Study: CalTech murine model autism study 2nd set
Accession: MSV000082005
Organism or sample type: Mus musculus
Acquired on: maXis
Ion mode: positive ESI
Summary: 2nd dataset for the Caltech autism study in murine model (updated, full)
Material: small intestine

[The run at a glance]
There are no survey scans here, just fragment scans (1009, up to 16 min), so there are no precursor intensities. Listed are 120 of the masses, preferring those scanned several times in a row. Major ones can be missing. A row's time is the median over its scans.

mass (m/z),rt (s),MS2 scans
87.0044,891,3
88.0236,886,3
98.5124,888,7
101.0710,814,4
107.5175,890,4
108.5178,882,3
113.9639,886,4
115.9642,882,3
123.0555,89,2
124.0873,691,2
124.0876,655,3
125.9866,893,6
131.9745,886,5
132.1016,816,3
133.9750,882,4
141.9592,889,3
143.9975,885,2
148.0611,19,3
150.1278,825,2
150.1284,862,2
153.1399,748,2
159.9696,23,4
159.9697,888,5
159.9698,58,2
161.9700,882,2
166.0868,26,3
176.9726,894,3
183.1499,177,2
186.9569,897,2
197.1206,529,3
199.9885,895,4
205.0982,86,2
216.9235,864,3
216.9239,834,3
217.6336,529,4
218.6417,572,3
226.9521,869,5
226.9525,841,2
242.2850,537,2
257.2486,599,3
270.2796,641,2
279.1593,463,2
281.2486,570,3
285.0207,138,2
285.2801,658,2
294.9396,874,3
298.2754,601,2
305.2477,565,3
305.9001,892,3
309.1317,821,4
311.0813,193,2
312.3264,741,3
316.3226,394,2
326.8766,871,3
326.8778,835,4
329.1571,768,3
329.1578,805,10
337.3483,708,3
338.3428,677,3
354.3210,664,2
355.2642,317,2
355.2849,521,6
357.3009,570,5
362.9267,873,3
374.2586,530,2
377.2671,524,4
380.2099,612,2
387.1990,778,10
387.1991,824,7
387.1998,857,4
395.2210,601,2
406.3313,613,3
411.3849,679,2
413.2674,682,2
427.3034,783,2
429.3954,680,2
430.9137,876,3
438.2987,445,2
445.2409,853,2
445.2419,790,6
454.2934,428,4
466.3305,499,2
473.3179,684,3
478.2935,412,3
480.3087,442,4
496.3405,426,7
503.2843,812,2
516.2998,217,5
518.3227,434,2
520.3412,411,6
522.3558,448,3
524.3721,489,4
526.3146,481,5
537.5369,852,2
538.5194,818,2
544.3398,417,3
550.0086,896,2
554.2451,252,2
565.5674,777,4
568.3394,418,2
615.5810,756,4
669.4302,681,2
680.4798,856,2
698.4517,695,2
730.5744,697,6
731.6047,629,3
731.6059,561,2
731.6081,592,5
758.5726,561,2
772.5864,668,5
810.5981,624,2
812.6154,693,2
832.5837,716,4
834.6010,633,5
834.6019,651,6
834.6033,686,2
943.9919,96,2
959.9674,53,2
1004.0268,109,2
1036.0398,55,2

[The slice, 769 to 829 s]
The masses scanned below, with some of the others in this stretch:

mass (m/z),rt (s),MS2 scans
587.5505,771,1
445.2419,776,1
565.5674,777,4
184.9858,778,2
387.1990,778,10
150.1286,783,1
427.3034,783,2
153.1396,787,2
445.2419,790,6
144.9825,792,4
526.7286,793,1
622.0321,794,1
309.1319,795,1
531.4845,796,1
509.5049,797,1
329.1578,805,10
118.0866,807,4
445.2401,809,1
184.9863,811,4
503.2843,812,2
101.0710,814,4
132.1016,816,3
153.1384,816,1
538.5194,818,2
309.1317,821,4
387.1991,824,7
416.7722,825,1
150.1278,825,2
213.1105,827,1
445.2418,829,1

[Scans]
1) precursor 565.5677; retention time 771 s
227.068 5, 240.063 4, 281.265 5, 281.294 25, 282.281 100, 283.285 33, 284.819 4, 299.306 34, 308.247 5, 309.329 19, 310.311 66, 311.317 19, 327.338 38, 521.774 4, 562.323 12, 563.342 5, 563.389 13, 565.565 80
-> [M+H]+ of C36H72N2O2; a weak lead is N-[2-(hexadecanoylamino)ethyl]octadecanamide, CCCCCCCCCCCCCCCCCC(=O)NCCNC(=O)CCCCCCCCCCCCCCC or something close to it. (p = 0.52).
Chance of each structure for C36H72N2O2 [M+H]+:
  45% N-[2-(hexadecanoylamino)ethyl]octadecanamide, CCCCCCCCCCCCCCCCCC(=O)NCCNC(=O)CCCCCCCCCCCCCCC
  55% none of these
Annotated peaks:
  281.294 C18H37N2+
  282.281 C18H36NO+
  299.306 C18H39N2O+
  309.329 C20H41N2+
  310.311 C20H40NO+
  327.338 C20H43N2O+
  565.565 precursor

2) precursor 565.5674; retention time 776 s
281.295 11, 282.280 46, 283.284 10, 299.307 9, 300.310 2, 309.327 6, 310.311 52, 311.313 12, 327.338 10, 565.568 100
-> [M+H]+ of C36H72N2O2; a weak lead is N-[2-(hexadecanoylamino)ethyl]octadecanamide, CCCCCCCCCCCCCCCCCC(=O)NCCNC(=O)CCCCCCCCCCCCCCC or something close to it. (p = 0.52). Class: Fatty Acyls.
Chance of each structure for C36H72N2O2 [M+H]+:
  47% N-[2-(hexadecanoylamino)ethyl]octadecanamide, CCCCCCCCCCCCCCCCCC(=O)NCCNC(=O)CCCCCCCCCCCCCCC
  53% none of these
Annotated peaks:
  281.295 C18H37N2+
  282.280 C18H36NO+
  299.307 C18H39N2O+
  309.327 C20H41N2+
  310.311 C20H40NO+
  327.338 C20H43N2O+
  565.568 precursor

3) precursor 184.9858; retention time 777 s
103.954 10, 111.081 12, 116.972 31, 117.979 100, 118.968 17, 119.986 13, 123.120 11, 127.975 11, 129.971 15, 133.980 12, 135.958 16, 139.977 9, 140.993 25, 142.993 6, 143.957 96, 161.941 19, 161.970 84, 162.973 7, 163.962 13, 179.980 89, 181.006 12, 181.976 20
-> Likely inorganic or metal-containing ion. (p = 0.80)

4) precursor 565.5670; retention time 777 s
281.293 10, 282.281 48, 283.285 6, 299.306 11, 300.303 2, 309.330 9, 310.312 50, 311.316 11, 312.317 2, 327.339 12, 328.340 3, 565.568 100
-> [M+H]+ of C36H72N2O2; a weak lead is N-[2-(hexadecanoylamino)ethyl]octadecanamide, CCCCCCCCCCCCCCCCCC(=O)NCCNC(=O)CCCCCCCCCCCCCCC or something close to it. (p = 0.52). Class: Fatty Acyls.
Chance of each structure for C36H72N2O2 [M+H]+:
  47% N-[2-(hexadecanoylamino)ethyl]octadecanamide, CCCCCCCCCCCCCCCCCC(=O)NCCNC(=O)CCCCCCCCCCCCCCC
  53% none of these
Annotated peaks:
  282.281 C18H36NO+
  299.306 C18H39N2O+
  310.312 C20H40NO+
  327.339 C20H43N2O+
  565.568 precursor

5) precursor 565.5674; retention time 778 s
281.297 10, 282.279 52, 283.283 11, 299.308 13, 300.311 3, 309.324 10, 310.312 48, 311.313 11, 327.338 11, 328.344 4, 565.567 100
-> [M+H]+ of C36H72N2O2; a weak lead is N-[2-(hexadecanoylamino)ethyl]octadecanamide, CCCCCCCCCCCCCCCCCC(=O)NCCNC(=O)CCCCCCCCCCCCCCC or something close to it. (p = 0.52). Class: Fatty Acyls.
Chance of each structure for C36H72N2O2 [M+H]+:
  47% N-[2-(hexadecanoylamino)ethyl]octadecanamide, CCCCCCCCCCCCCCCCCC(=O)NCCNC(=O)CCCCCCCCCCCCCCC
  53% none of these
Annotated peaks:
  281.297 C18H37N2+
  282.279 C18H36NO+
  299.308 C18H39N2O+
  310.312 C20H40NO+
  327.338 C20H43N2O+
  565.567 precursor

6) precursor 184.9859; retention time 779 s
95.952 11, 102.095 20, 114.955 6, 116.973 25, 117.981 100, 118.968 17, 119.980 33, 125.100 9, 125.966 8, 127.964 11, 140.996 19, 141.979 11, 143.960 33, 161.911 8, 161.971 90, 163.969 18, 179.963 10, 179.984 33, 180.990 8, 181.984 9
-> Likely inorganic or metal-containing ion. (p = 0.80)

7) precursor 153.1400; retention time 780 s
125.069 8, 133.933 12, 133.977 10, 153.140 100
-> Ion formula probably C9H17N2+. A better scan would help confirm this.

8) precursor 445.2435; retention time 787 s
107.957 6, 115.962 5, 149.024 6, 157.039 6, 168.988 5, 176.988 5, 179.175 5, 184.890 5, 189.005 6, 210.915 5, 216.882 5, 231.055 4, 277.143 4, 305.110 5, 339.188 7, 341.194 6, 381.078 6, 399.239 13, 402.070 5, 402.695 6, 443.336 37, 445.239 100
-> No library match. No confident formula. Neutral losses: CH2O2 to 399.239.

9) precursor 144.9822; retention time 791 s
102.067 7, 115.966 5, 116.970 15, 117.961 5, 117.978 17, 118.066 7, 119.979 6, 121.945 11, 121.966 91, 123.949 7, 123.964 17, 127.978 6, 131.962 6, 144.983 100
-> Likely inorganic or metal-containing ion. (p = 0.80)

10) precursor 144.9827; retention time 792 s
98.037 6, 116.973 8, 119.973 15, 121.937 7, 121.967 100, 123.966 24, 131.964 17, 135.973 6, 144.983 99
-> Likely inorganic or metal-containing ion. (p = 0.80)

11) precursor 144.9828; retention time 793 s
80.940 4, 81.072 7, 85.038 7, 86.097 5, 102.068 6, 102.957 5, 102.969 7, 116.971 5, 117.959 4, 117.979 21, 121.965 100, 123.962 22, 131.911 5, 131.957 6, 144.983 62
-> Likely inorganic or metal-containing ion. (p = 0.80)

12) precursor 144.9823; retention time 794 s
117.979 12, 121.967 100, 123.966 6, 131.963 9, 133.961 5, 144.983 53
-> Likely inorganic or metal-containing ion. (p = 0.80)

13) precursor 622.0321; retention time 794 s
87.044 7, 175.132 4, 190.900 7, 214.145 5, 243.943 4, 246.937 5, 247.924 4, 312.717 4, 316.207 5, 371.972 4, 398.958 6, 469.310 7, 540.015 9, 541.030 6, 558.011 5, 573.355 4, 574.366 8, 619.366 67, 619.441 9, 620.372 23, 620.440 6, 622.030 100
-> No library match. No confident formula.

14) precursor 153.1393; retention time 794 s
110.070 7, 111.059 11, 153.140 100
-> Ion formula probably C9H17N2+. A better scan would help confirm this.

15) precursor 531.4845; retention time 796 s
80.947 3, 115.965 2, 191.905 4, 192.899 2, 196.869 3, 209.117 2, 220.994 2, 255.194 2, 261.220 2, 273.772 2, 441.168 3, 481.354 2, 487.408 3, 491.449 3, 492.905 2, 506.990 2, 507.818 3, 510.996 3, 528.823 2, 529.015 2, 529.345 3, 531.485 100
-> Ion formula probably C32H64N2NaO2+. Another ion of the same compound would help confirm this.

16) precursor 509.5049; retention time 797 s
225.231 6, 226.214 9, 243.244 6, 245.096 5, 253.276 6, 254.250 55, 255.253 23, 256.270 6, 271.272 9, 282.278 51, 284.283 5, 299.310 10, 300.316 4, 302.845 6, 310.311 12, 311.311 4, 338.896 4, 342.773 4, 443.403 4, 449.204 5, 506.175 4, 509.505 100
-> Ion formula probably C32H65N2O2+. (p = 0.57).
Annotated peaks:
  243.244 C14H31N2O+
  254.250 C16H32NO+
  282.278 C18H36NO+
  310.311 C20H40NO+
  509.505 precursor

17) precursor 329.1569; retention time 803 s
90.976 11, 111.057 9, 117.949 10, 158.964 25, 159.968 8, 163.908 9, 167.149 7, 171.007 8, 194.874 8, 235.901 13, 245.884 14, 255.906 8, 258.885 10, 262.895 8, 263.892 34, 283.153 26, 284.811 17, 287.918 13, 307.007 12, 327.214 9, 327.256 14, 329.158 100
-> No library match. No confident formula. Neutral losses: CH2O2 to 283.153.

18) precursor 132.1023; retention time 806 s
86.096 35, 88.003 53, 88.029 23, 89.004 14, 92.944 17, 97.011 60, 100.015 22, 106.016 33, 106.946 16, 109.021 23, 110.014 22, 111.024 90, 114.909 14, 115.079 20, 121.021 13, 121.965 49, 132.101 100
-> Ion C6H14NO2+, likely [M+H]+ of C6H13NO2; structure open. Some main peaks are unassigned, so the spectrum may be mixed.

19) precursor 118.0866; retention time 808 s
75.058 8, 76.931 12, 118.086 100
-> Ion formula probably C5H12NO2+. A better scan would help confirm this.

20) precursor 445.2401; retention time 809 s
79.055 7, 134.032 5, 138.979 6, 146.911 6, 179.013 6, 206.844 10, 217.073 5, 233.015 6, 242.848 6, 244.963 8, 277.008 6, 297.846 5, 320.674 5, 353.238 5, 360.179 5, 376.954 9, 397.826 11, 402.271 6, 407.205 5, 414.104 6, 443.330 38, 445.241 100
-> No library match. No confident formula.

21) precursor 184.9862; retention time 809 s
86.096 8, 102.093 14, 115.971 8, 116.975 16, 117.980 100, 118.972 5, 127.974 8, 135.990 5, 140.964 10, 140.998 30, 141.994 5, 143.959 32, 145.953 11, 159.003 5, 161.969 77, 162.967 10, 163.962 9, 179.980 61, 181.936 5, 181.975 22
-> Likely inorganic or metal-containing ion. (p = 0.80)

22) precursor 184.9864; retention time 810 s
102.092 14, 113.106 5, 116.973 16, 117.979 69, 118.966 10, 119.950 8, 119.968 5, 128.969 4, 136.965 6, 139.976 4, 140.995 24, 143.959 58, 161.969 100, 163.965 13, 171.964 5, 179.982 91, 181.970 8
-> Likely inorganic or metal-containing ion. (p = 0.80)

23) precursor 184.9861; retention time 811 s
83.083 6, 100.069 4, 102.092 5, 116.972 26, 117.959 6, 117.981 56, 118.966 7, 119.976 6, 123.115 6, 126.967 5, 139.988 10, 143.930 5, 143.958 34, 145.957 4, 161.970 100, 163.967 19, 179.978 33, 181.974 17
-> Likely inorganic or metal-containing ion. (p = 0.80)

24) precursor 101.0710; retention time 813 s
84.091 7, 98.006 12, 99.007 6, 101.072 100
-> Ion formula probably C4H9N2O+.

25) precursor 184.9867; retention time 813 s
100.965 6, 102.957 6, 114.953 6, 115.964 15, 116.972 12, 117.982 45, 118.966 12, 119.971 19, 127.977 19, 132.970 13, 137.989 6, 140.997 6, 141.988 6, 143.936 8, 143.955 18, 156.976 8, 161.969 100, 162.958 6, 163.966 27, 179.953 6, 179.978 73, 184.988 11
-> Likely inorganic or metal-containing ion. (p = 0.80)

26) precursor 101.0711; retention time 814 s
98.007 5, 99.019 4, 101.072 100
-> Ion formula probably C4H9N2O+. A better scan would help confirm this.

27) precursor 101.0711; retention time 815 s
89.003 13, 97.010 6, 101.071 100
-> Ion formula probably C4H9N2O+.

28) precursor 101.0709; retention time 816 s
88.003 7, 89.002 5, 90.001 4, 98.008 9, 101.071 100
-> Ion formula probably C4H9N2O+. A better scan would help confirm this.

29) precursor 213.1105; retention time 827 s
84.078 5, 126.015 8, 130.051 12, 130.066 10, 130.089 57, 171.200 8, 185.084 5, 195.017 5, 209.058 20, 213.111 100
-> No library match. No confident formula.

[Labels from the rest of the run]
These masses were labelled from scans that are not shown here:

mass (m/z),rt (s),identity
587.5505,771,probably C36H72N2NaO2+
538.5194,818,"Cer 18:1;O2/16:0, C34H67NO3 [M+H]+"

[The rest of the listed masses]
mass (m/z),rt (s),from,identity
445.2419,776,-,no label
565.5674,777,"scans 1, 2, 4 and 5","tentatively N-[2-(hexadecanoylamino)ethyl]octadecanamide or an isomer, C36H72N2O2 [M+H]+, usually a lab contaminant"
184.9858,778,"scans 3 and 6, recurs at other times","probably an inorganic or metal-containing ion (perhaps background, or a peak's tail)"
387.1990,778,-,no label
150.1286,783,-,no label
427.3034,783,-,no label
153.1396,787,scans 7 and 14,tentatively C9H17N2+
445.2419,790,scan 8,no label
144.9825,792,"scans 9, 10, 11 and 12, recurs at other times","probably an inorganic or metal-containing ion (perhaps background, or a peak's tail)"
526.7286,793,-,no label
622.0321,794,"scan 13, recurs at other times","no label (perhaps background, or a peak's tail)"
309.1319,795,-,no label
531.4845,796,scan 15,tentatively C32H64N2NaO2+
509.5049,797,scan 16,tentatively C32H65N2O2+
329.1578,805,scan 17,no label
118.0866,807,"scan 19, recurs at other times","tentatively C5H12NO2+ (perhaps background, or a peak's tail)"
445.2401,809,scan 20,no label
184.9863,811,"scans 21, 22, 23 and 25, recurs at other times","probably an inorganic or metal-containing ion (perhaps background, or a peak's tail)"
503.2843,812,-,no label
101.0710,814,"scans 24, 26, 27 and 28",tentatively C4H9N2O+
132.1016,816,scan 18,probably C6H13NO2 [M+H]+ (the spectrum may be mixed)
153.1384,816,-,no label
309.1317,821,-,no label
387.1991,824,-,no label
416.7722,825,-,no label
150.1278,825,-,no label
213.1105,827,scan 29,no label
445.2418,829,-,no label